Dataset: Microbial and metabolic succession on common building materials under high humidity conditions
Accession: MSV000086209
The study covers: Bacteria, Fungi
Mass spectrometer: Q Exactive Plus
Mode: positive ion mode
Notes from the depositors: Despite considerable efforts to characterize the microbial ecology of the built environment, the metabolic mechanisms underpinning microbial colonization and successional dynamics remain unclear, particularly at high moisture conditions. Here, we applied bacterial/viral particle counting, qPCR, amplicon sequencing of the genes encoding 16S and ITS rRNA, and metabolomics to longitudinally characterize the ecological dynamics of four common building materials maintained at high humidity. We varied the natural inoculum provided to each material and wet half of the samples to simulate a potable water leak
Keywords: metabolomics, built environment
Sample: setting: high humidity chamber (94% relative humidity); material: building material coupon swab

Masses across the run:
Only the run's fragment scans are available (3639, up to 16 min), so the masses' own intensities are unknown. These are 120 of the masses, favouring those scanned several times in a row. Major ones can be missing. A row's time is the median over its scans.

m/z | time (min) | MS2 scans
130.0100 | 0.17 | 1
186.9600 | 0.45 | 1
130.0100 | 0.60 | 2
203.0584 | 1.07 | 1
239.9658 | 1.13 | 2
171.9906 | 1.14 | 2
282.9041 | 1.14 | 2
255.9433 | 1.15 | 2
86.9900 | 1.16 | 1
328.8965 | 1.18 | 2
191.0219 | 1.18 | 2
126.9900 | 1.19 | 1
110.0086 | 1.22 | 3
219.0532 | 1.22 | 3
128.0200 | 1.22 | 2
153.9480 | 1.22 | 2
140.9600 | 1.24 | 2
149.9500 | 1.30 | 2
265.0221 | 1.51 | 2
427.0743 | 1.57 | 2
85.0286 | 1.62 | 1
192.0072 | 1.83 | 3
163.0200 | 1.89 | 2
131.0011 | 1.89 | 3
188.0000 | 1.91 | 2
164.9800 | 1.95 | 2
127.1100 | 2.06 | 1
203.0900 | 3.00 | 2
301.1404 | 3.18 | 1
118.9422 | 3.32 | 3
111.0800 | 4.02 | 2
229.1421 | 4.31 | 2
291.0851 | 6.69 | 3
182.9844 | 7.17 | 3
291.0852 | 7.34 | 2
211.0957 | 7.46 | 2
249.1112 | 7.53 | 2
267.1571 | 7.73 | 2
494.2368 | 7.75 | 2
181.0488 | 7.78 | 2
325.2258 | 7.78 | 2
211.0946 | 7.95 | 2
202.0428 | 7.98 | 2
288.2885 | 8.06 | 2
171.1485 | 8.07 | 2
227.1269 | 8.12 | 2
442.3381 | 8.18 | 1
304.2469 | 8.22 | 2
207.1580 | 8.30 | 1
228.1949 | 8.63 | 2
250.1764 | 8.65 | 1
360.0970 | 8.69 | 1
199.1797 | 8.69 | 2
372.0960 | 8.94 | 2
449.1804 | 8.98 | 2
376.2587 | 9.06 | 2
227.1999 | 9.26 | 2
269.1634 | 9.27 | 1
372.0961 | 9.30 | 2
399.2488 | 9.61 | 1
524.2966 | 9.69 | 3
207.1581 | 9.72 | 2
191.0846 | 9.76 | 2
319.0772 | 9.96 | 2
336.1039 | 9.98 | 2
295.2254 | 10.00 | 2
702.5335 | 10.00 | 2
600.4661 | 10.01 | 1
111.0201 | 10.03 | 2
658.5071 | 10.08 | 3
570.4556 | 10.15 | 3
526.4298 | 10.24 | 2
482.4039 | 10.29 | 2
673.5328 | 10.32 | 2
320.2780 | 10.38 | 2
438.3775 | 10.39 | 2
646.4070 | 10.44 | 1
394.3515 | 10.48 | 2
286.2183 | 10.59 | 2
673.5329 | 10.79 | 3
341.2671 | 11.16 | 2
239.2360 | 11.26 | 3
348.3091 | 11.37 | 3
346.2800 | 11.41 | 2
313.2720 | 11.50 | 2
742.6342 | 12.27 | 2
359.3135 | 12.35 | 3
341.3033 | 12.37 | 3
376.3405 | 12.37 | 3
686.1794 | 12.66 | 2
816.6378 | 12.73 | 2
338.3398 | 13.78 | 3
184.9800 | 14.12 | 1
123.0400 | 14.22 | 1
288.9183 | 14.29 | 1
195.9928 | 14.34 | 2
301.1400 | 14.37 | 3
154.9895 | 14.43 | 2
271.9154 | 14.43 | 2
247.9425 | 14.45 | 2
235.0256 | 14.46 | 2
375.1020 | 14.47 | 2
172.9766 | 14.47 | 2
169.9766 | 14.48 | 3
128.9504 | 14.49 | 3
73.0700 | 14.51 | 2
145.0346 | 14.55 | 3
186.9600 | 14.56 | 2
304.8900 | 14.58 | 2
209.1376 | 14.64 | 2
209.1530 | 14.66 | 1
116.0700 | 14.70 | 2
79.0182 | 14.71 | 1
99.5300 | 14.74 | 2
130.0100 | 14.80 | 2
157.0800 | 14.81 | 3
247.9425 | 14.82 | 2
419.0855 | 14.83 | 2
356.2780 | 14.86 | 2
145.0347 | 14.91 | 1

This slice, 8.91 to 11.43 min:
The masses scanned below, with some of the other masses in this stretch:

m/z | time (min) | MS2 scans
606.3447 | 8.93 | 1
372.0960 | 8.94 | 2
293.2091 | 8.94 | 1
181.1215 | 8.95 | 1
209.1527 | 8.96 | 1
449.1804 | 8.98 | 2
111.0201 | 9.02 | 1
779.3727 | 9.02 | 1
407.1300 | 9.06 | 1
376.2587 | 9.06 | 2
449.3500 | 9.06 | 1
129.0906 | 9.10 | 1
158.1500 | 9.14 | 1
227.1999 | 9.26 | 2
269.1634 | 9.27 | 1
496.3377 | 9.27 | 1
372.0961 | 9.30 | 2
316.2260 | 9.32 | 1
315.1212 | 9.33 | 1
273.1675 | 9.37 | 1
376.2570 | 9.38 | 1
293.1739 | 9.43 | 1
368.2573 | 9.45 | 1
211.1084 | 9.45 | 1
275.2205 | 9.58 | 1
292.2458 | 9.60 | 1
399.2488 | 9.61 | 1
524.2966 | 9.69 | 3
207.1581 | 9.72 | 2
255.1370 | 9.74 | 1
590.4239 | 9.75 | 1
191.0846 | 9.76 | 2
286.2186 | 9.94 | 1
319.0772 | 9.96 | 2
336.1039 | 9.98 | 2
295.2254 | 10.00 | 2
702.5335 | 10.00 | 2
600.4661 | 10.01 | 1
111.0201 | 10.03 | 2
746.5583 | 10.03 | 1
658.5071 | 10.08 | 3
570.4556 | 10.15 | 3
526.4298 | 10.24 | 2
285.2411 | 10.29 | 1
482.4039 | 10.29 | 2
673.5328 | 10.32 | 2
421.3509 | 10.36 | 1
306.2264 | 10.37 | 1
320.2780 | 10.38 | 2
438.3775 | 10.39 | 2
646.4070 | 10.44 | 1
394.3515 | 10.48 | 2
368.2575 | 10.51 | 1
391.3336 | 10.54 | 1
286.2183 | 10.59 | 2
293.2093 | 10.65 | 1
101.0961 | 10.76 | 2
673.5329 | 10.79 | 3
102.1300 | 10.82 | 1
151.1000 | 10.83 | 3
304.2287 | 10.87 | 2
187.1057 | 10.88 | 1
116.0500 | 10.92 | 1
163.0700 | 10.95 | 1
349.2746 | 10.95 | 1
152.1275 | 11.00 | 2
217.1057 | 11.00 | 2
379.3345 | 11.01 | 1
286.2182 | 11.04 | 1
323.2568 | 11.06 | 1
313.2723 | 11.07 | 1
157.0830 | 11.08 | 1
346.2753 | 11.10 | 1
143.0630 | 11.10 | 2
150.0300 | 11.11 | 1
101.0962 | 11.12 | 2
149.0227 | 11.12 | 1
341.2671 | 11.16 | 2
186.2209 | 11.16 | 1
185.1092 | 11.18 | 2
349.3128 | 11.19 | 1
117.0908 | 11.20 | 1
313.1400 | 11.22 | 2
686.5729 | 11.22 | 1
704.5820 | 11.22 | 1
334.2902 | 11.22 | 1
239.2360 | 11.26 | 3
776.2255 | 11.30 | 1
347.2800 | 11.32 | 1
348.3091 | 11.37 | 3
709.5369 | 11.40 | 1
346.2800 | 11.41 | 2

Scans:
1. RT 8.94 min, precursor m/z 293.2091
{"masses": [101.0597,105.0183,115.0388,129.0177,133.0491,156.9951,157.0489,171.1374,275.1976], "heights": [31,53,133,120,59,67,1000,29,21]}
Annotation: Composition C18H29O3+; not identified further. This scan alone may not settle the call. Much of the strong signal is not assigned to this ion.

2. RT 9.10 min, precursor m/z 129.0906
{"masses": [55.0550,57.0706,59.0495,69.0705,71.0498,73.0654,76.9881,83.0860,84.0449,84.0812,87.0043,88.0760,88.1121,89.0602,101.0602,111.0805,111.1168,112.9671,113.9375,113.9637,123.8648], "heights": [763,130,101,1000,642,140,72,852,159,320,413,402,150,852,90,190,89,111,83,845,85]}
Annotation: Neutral losses: H2O to 111.0805, CH2O2 to 83.0860, C2H4O2 to 69.0705. Fragments with one fitting formula: 89.0602 C4H9O2+, 88.0760 C4H10NO+, 84.0812 C5H10N+, 84.0449 C4H6NO+, 83.0860 C6H11+, 69.0705 C5H9+, 59.0495 C3H7O+, 57.0706 C4H9+, 55.0550 C4H7+. Often a marker: 89.0602 (polyethylene glycol unit), 84.0812 (lysine or pipecolate immonium), 84.0449 (glutamate or glutamine fragment); isomers are possible. No formula scored well. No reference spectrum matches.

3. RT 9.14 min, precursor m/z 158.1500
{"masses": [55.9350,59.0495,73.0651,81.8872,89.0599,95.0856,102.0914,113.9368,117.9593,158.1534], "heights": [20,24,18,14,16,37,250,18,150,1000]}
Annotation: No formula scored well. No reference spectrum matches.

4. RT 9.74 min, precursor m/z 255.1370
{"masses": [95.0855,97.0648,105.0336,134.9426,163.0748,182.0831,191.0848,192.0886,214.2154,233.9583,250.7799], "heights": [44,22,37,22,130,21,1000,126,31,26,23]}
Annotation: Likely formula C17H18O2 ([M+H]+, ion C17H19O2+). Estimated probability 0.76.
Structure candidates for C17H18O2 [M+H]+, most likely first: 9,9-bis(methoxymethyl)fluorene, COCC1(COC)c2ccccc2-c2ccccc21 (48%); something else (52%)
Peak formulas, by exact mass: 95.0855 C7H11+; 163.0748 C10H11O2+ loss of C7H8; 191.0848 C15H11+

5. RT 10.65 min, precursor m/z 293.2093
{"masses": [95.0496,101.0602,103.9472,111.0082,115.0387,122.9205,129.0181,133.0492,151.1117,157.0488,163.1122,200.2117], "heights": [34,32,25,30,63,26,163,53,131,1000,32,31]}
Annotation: Ion formula probably C16H30NaO3+. This ion alone may not settle the call. Much of the strong signal is not assigned to this ion.

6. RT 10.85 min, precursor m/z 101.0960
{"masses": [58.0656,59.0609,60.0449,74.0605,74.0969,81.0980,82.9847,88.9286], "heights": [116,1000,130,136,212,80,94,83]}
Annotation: Ion formula probably C6H13O+. This scan alone may not settle the call. Much of the strong signal is not assigned to this ion.

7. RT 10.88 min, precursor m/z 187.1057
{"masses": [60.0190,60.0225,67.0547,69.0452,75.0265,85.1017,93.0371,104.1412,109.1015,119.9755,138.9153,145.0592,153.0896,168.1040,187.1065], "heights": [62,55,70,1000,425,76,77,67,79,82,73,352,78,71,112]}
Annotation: Neutral losses: C3H6 to 145.0592. Fragments with one fitting formula: 145.0592 C5H9N2O3+. No formula scored well. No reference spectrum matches.

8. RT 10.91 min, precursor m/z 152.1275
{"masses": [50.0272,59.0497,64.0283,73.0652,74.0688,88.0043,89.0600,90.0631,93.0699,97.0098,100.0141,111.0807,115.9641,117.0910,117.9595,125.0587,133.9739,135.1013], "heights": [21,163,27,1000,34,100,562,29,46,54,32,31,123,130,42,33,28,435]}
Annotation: [M+NH4]+ of C6H14O3, probably 2-(2-Ethoxyethoxy)ethanol, CCOCCOCCO. Estimated probability 0.80. Likely class: Organooxygen compounds.
Structure candidates for C6H14O3 [M+NH4]+, most likely first: 2-(2-Ethoxyethoxy)ethanol, CCOCCOCCO (80%); something else (20%)
Peak formulas, by exact mass: 59.0497 C3H7O+; 73.0652 C4H9O+; 89.0600 C4H9O2+; 117.0910 C6H13O2+ loss of H2O + NH3; 135.1013 C6H15O3+ loss of NH3

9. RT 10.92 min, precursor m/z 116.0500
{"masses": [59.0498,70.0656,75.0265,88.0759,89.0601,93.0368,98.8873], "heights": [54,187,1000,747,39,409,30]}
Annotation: No formula scored well. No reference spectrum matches.

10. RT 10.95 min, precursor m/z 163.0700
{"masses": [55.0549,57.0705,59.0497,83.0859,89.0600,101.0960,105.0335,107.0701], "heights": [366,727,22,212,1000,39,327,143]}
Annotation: Fragments with one fitting formula: 107.0701 C4H11O3+, 89.0600 C4H9O2+. Often a marker: 89.0600 (polyethylene glycol unit); isomers are possible. Ranked ion formulas (unconfirmed): C5H11N2O4+ 0.47. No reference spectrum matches.

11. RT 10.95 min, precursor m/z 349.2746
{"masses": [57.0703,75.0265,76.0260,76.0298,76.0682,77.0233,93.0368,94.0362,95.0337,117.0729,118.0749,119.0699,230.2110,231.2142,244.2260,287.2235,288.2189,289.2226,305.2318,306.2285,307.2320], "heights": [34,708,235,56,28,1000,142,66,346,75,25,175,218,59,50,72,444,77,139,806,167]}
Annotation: Fragments with one fitting formula: 119.0699 C5H11O3+, 95.0337 C3H3N4+, 77.0233 C2H5O3+. No formula scored well. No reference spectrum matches.

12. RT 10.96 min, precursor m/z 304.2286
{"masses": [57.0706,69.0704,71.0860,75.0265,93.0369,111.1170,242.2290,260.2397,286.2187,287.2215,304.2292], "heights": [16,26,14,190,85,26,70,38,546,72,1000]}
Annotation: Neutral losses: H2O to 286.2187. Ranked ion formulas (unconfirmed): C16H34NO2S+ 0.30. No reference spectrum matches.

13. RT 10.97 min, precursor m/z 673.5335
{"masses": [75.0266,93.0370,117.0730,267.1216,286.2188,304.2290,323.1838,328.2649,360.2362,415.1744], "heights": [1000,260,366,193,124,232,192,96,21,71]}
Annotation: Ion formula probably C34H74NO11+. The selected precursor is its M+1 isotope peak.

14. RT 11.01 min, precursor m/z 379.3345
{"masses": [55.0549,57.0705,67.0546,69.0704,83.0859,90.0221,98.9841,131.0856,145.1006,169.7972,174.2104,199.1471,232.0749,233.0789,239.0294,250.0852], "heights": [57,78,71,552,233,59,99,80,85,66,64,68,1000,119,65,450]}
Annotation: Composition C28H43+; not identified further. This scan alone may not settle the call. Much of the strong signal is not assigned to this ion.

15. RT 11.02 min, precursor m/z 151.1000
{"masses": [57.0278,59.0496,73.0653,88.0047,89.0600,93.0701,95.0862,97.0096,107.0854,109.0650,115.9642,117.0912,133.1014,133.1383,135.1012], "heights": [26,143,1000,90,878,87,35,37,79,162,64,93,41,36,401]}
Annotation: Fragments with one fitting formula: 107.0854 C8H11+, 93.0701 C7H9+. No formula scored well. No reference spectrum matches.

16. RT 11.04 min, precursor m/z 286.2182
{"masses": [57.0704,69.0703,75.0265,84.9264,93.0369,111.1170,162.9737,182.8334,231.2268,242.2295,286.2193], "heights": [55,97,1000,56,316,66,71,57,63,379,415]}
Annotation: Neutral losses: CO2 to 242.2295. Fragments with one fitting formula: 111.1170 C8H15+, 69.0703 C5H9+, 57.0704 C4H9+. No formula scored well. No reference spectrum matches.

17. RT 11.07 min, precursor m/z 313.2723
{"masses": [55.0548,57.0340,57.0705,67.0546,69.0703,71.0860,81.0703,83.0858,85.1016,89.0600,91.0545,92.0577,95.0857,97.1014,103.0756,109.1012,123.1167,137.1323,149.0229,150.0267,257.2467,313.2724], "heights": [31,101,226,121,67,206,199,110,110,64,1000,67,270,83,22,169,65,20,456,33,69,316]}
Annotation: Tentatively the lipid MG 16:0 (C19H38O4, [M+H-H2O]+). Estimated probability 0.56.
Peak formulas, by exact mass: 57.0340 C3H5O+; 57.0705 C4H9+; 67.0546 C5H7+; 69.0703 C5H9+; 71.0860 C5H11+; 81.0703 C6H9+; 83.0858 C6H11+; 85.1016 C6H13+; 91.0545 C7H7+; 95.0857 C7H11+; 97.1014 C7H13+; 109.1012 C8H13+; 123.1167 C9H15+; 257.2467 C16H33O2+ loss of C3H4O; 313.2724 precursor

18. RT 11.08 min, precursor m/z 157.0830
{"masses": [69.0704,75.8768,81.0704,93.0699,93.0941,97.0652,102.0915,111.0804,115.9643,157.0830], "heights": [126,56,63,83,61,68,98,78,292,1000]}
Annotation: Composition C6H14NaO3+; not identified further. This ion alone may not settle the call.

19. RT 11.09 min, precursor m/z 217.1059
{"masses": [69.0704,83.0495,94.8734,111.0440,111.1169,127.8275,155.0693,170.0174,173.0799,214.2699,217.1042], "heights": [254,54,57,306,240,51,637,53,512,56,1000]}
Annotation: Ranked ion formulas (unconfirmed): C10H17O5+ 0.76. If right, neutral C10H16O5, [M+H]+. Under C10H17O5+: assigned product ions: 173.0799 C8H13O4+, 155.0693 C8H11O3+, 111.1169 C8H15+, 111.0440 C6H7O2+, 83.0495 C5H7O+, 69.0704 C5H9+. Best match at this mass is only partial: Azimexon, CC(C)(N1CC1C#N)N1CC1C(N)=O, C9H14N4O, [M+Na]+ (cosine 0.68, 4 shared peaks).

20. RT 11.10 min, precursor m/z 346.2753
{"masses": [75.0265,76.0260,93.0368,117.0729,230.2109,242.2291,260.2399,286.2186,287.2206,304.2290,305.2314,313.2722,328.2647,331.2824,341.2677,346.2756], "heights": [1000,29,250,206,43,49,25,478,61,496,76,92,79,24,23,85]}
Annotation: Neutral losses: C3H6 to 304.2290. Ranked ion formulas (unconfirmed): C19H40NO2S+ 0.15. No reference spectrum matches.

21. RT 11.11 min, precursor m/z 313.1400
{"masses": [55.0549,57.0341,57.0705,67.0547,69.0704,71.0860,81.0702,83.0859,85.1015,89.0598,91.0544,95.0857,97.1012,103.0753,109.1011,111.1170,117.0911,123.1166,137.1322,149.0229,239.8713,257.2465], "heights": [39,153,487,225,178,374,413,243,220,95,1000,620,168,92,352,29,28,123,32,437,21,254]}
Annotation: Likely Benzyl butyl phthalate, CCCCOC(=O)c1ccccc1C(=O)OCc1ccccc1 or a close isomer (C19H20O4, [M+H]+). This scan alone may not settle the call. Estimated probability 0.72.
Peak formulas, by exact mass: 57.0341 C3H5O+; 57.0705 C4H9+; 67.0547 C5H7+; 69.0704 C5H9+; 71.0860 C5H11+; 81.0702 C6H9+; 83.0859 C6H11+; 85.1015 C6H13+; 91.0544 C7H7+; 95.0857 C7H11+; 97.1012 C7H13+; 103.0753 C5H11O2+; 109.1011 C8H13+; 123.1166 C9H15+; 149.0229 C8H5O3+

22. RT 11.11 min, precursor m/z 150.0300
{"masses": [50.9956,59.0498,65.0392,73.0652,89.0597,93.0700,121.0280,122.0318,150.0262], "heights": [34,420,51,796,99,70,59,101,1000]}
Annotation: Fragments with one fitting formula: 89.0597 C4H9O2+. No formula scored well. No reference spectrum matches.

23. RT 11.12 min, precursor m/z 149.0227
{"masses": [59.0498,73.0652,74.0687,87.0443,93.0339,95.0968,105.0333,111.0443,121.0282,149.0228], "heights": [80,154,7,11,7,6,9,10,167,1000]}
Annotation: Composition C8H5O3+; not identified further.

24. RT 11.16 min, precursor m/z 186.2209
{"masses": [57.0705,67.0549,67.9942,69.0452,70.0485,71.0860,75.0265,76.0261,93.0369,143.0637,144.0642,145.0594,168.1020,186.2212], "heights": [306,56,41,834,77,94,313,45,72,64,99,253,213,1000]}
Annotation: Composition C12H28N+; not identified further. This scan alone may not settle the call. Much of the strong signal is not assigned to this ion.

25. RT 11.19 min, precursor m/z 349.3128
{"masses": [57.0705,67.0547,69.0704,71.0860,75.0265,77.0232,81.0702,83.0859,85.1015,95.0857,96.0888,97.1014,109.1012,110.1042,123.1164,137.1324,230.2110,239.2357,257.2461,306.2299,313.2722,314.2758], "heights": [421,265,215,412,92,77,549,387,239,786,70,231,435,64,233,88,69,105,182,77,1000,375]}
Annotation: Probably MG 16:0, C19H38O4, as [M+NH4]+. The selected precursor is its M+1 isotope peak. Estimated probability 0.83.

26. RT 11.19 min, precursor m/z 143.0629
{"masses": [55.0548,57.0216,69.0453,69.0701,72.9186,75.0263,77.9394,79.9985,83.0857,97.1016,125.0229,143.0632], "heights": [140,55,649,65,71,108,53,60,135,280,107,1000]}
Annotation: Likely formula C6H10N2S ([M+H]+, ion C6H11N2S+). This scan alone may not settle the call. Estimated probability 0.83.
Structure candidates for C6H10N2S [M+H]+, most likely first: 3-imidazol-1-ylpropane-1-thiol, SCCCn1ccnc1 (34%); something else (66%)
Peak formulas, by exact mass: 55.0548 C4H7+ loss of C2H4N2S; 69.0453 C3H5N2+ loss of C3H6S; 69.0701 C5H9+ loss of CH2N2S; 75.0263 C3H7S+ loss of C3H4N2; 83.0857 C6H11+ loss of N2S; 143.0632 precursor

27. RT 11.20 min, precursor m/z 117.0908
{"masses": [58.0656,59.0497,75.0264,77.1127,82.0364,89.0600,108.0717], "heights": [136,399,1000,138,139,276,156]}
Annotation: Composition C6H13O2+; not identified further. This scan alone may not settle the call. Much of the strong signal is not assigned to this ion.

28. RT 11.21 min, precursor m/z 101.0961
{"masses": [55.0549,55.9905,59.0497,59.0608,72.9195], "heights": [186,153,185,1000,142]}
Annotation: Ion formula probably C6H13O+. Much of the strong signal is not assigned to this ion.

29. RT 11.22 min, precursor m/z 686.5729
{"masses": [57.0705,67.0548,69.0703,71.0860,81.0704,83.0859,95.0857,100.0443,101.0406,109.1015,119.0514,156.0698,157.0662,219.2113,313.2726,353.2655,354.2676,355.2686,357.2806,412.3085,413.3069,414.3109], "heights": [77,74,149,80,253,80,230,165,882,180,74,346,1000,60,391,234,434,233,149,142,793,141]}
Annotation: Fragments with one fitting formula: 109.1015 C8H13+, 95.0857 C7H11+, 83.0859 C6H11+, 81.0704 C6H9+, 71.0860 C5H11+, 69.0703 C5H9+, 67.0548 C5H7+, 57.0705 C4H9+. No formula scored well. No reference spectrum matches.

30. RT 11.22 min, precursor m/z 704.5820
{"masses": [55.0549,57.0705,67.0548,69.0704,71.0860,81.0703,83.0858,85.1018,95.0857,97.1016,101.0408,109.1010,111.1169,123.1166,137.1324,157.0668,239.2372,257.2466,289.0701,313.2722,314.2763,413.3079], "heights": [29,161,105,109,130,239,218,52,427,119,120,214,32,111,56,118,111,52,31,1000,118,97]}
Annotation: Fragments with one fitting formula: 137.1324 C10H17+, 109.1010 C8H13+, 97.1016 C7H13+, 95.0857 C7H11+, 85.1018 C6H13+, 83.0858 C6H11+, 81.0703 C6H9+, 71.0860 C5H11+, 69.0704 C5H9+, 67.0548 C5H7+, 57.0705 C4H9+. No formula scored well. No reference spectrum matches.

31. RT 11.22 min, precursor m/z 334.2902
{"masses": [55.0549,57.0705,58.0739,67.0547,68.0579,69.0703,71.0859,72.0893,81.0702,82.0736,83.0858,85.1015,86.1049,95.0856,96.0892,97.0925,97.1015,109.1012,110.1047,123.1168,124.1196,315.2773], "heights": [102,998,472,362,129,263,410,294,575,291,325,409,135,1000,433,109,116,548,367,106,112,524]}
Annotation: Fragments with one fitting formula: 123.1168 C9H15+, 109.1012 C8H13+, 97.1015 C7H13+, 95.0856 C7H11+, 85.1015 C6H13+, 83.0858 C6H11+, 81.0702 C6H9+, 71.0859 C5H11+, 69.0703 C5H9+, 67.0547 C5H7+, 57.0705 C4H9+, 55.0549 C4H7+. No formula scored well. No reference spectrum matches.

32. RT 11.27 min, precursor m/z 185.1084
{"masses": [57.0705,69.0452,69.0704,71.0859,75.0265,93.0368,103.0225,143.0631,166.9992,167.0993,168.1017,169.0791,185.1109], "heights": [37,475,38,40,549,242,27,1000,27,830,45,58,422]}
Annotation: Neutral losses: H2O to 167.0993. No formula scored well. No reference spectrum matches.

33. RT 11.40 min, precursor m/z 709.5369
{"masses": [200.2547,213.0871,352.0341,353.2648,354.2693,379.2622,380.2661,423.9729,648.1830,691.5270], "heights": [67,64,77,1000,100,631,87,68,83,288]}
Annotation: Neutral losses: H2O to 691.5270. Ranked ion formulas (unconfirmed): C38H78O9P+ 0.72; C40H73N2O8+ 0.12. If right, neutral C38H77O9P, [M+H]+. Under C38H78O9P+: assigned ions: 691.5270 C38H76O8P+, 353.2648 C21H37O4+, 213.0871 C7H18O5P+. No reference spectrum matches.

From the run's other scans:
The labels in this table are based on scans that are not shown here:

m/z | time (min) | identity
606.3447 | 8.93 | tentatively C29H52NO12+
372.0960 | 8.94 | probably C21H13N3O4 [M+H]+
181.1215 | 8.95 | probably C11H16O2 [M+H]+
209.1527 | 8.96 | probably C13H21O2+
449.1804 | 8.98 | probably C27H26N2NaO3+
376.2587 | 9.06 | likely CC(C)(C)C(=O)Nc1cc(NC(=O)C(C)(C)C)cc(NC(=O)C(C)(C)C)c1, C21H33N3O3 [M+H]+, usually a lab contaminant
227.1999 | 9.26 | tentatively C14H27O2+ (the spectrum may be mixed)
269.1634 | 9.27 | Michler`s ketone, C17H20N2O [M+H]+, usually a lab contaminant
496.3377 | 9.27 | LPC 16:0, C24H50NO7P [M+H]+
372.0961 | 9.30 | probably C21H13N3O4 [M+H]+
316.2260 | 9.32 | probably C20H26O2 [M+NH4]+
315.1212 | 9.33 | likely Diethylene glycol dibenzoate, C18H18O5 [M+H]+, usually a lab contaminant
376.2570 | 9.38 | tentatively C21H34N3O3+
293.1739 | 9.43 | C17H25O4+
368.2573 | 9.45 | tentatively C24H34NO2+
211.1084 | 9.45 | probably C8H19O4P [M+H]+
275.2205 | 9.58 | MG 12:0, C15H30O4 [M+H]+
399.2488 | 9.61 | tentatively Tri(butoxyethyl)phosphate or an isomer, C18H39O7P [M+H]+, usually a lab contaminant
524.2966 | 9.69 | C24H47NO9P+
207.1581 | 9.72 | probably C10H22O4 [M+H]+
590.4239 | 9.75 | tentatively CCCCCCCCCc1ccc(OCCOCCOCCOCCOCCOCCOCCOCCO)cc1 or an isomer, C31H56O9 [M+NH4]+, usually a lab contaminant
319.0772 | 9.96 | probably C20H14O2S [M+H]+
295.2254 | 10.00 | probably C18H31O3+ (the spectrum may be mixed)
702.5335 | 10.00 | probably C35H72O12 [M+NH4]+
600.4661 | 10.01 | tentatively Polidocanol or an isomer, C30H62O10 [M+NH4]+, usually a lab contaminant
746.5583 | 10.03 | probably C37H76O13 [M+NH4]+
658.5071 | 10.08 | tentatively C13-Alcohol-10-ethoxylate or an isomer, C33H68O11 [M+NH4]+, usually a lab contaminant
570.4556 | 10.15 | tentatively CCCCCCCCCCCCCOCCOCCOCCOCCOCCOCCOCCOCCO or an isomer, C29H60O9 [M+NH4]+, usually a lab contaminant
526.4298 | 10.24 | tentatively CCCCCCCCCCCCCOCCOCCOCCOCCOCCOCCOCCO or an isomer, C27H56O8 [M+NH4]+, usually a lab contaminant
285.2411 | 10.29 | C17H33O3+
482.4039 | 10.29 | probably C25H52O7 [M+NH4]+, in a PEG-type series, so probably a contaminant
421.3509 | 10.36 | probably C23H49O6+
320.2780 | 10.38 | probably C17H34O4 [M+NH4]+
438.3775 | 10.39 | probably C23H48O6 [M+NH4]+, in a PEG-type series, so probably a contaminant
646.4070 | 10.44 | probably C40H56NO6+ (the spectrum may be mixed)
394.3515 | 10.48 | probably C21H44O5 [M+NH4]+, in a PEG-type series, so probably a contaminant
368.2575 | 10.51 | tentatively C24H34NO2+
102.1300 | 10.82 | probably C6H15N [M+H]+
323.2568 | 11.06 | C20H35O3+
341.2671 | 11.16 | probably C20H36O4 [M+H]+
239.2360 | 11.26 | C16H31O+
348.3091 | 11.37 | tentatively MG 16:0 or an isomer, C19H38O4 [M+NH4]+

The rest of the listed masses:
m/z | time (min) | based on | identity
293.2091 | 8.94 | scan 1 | probably C18H29O3+ (the spectrum may be mixed)
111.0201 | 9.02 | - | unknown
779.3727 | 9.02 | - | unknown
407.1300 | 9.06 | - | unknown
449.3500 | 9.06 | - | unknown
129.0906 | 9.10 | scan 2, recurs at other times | unknown (perhaps background, or a peak's tail)
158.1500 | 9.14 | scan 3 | unknown
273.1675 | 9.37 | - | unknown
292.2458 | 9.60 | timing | probably [M+NH4]+ of the molecule that gives 275.2205 (MG 12:0)
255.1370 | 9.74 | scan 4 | probably C17H18O2 [M+H]+
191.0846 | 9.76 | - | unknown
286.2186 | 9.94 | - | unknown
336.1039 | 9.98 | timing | probably [M+NH4]+ of the molecule that gives 319.0772 (C20H14O2S)
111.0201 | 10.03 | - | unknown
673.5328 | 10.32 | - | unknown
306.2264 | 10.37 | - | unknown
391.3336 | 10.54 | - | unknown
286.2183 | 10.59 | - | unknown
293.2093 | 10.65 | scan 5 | tentatively C16H30NaO3+ (the spectrum may be mixed)
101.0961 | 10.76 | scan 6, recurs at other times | tentatively C6H13O+ (the spectrum may be mixed) (perhaps background, or a peak's tail)
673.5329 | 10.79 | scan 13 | perhaps an isotope peak of C34H74NO11+
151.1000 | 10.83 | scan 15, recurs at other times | unknown (perhaps background, or a peak's tail)
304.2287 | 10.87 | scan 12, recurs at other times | unknown (perhaps background, or a peak's tail)
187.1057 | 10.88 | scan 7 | unknown
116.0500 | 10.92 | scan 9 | unknown
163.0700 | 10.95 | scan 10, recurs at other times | unknown (perhaps background, or a peak's tail)
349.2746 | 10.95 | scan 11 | unknown
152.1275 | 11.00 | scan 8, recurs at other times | likely 2-(2-Ethoxyethoxy)ethanol, C6H14O3 [M+NH4]+, usually a lab contaminant (perhaps background, or a peak's tail)
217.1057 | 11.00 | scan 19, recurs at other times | unknown (perhaps background, or a peak's tail)
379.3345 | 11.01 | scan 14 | probably C28H43+ (the spectrum may be mixed)
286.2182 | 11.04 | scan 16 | unknown
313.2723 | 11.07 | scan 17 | tentatively MG 16:0, C19H38O4 [M+H-H2O]+
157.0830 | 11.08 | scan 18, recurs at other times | probably C6H14NaO3+ (perhaps background, or a peak's tail)
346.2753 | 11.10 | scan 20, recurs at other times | unknown (perhaps background, or a peak's tail)
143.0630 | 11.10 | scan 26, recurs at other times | probably C6H10N2S [M+H]+ (perhaps background, or a peak's tail)
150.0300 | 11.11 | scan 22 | unknown
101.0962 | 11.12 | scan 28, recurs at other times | tentatively C6H13O+ (the spectrum may be mixed) (perhaps background, or a peak's tail)
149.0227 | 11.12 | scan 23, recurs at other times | probably C8H5O3+ (perhaps background, or a peak's tail)
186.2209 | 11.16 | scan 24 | probably C12H28N+ (the spectrum may be mixed)
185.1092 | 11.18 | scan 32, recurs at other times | unknown (perhaps background, or a peak's tail)
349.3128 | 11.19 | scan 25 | perhaps an isotope peak of C19H42NO4+
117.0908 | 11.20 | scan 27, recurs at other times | probably C6H13O2+ (the spectrum may be mixed) (perhaps background, or a peak's tail)
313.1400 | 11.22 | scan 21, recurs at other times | likely Benzyl butyl phthalate or an isomer, C19H20O4 [M+H]+, usually a lab contaminant (perhaps background, or a peak's tail)
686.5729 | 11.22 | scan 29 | unknown
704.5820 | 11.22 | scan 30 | unknown
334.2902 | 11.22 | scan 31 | unknown
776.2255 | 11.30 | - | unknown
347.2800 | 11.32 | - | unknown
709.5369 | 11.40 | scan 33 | unknown
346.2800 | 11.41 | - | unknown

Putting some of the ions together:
- At 9.58 min, 2 masses probably come from one molecule, MG 12:0 (C15H30O4): 275.2205 [M+H]+ and 292.2458 [M+NH4]+.
- At 9.96 min, 2 masses probably come from one molecule, C20H14O2S: 319.0772 [M+H]+ and 336.1039 [M+NH4]+.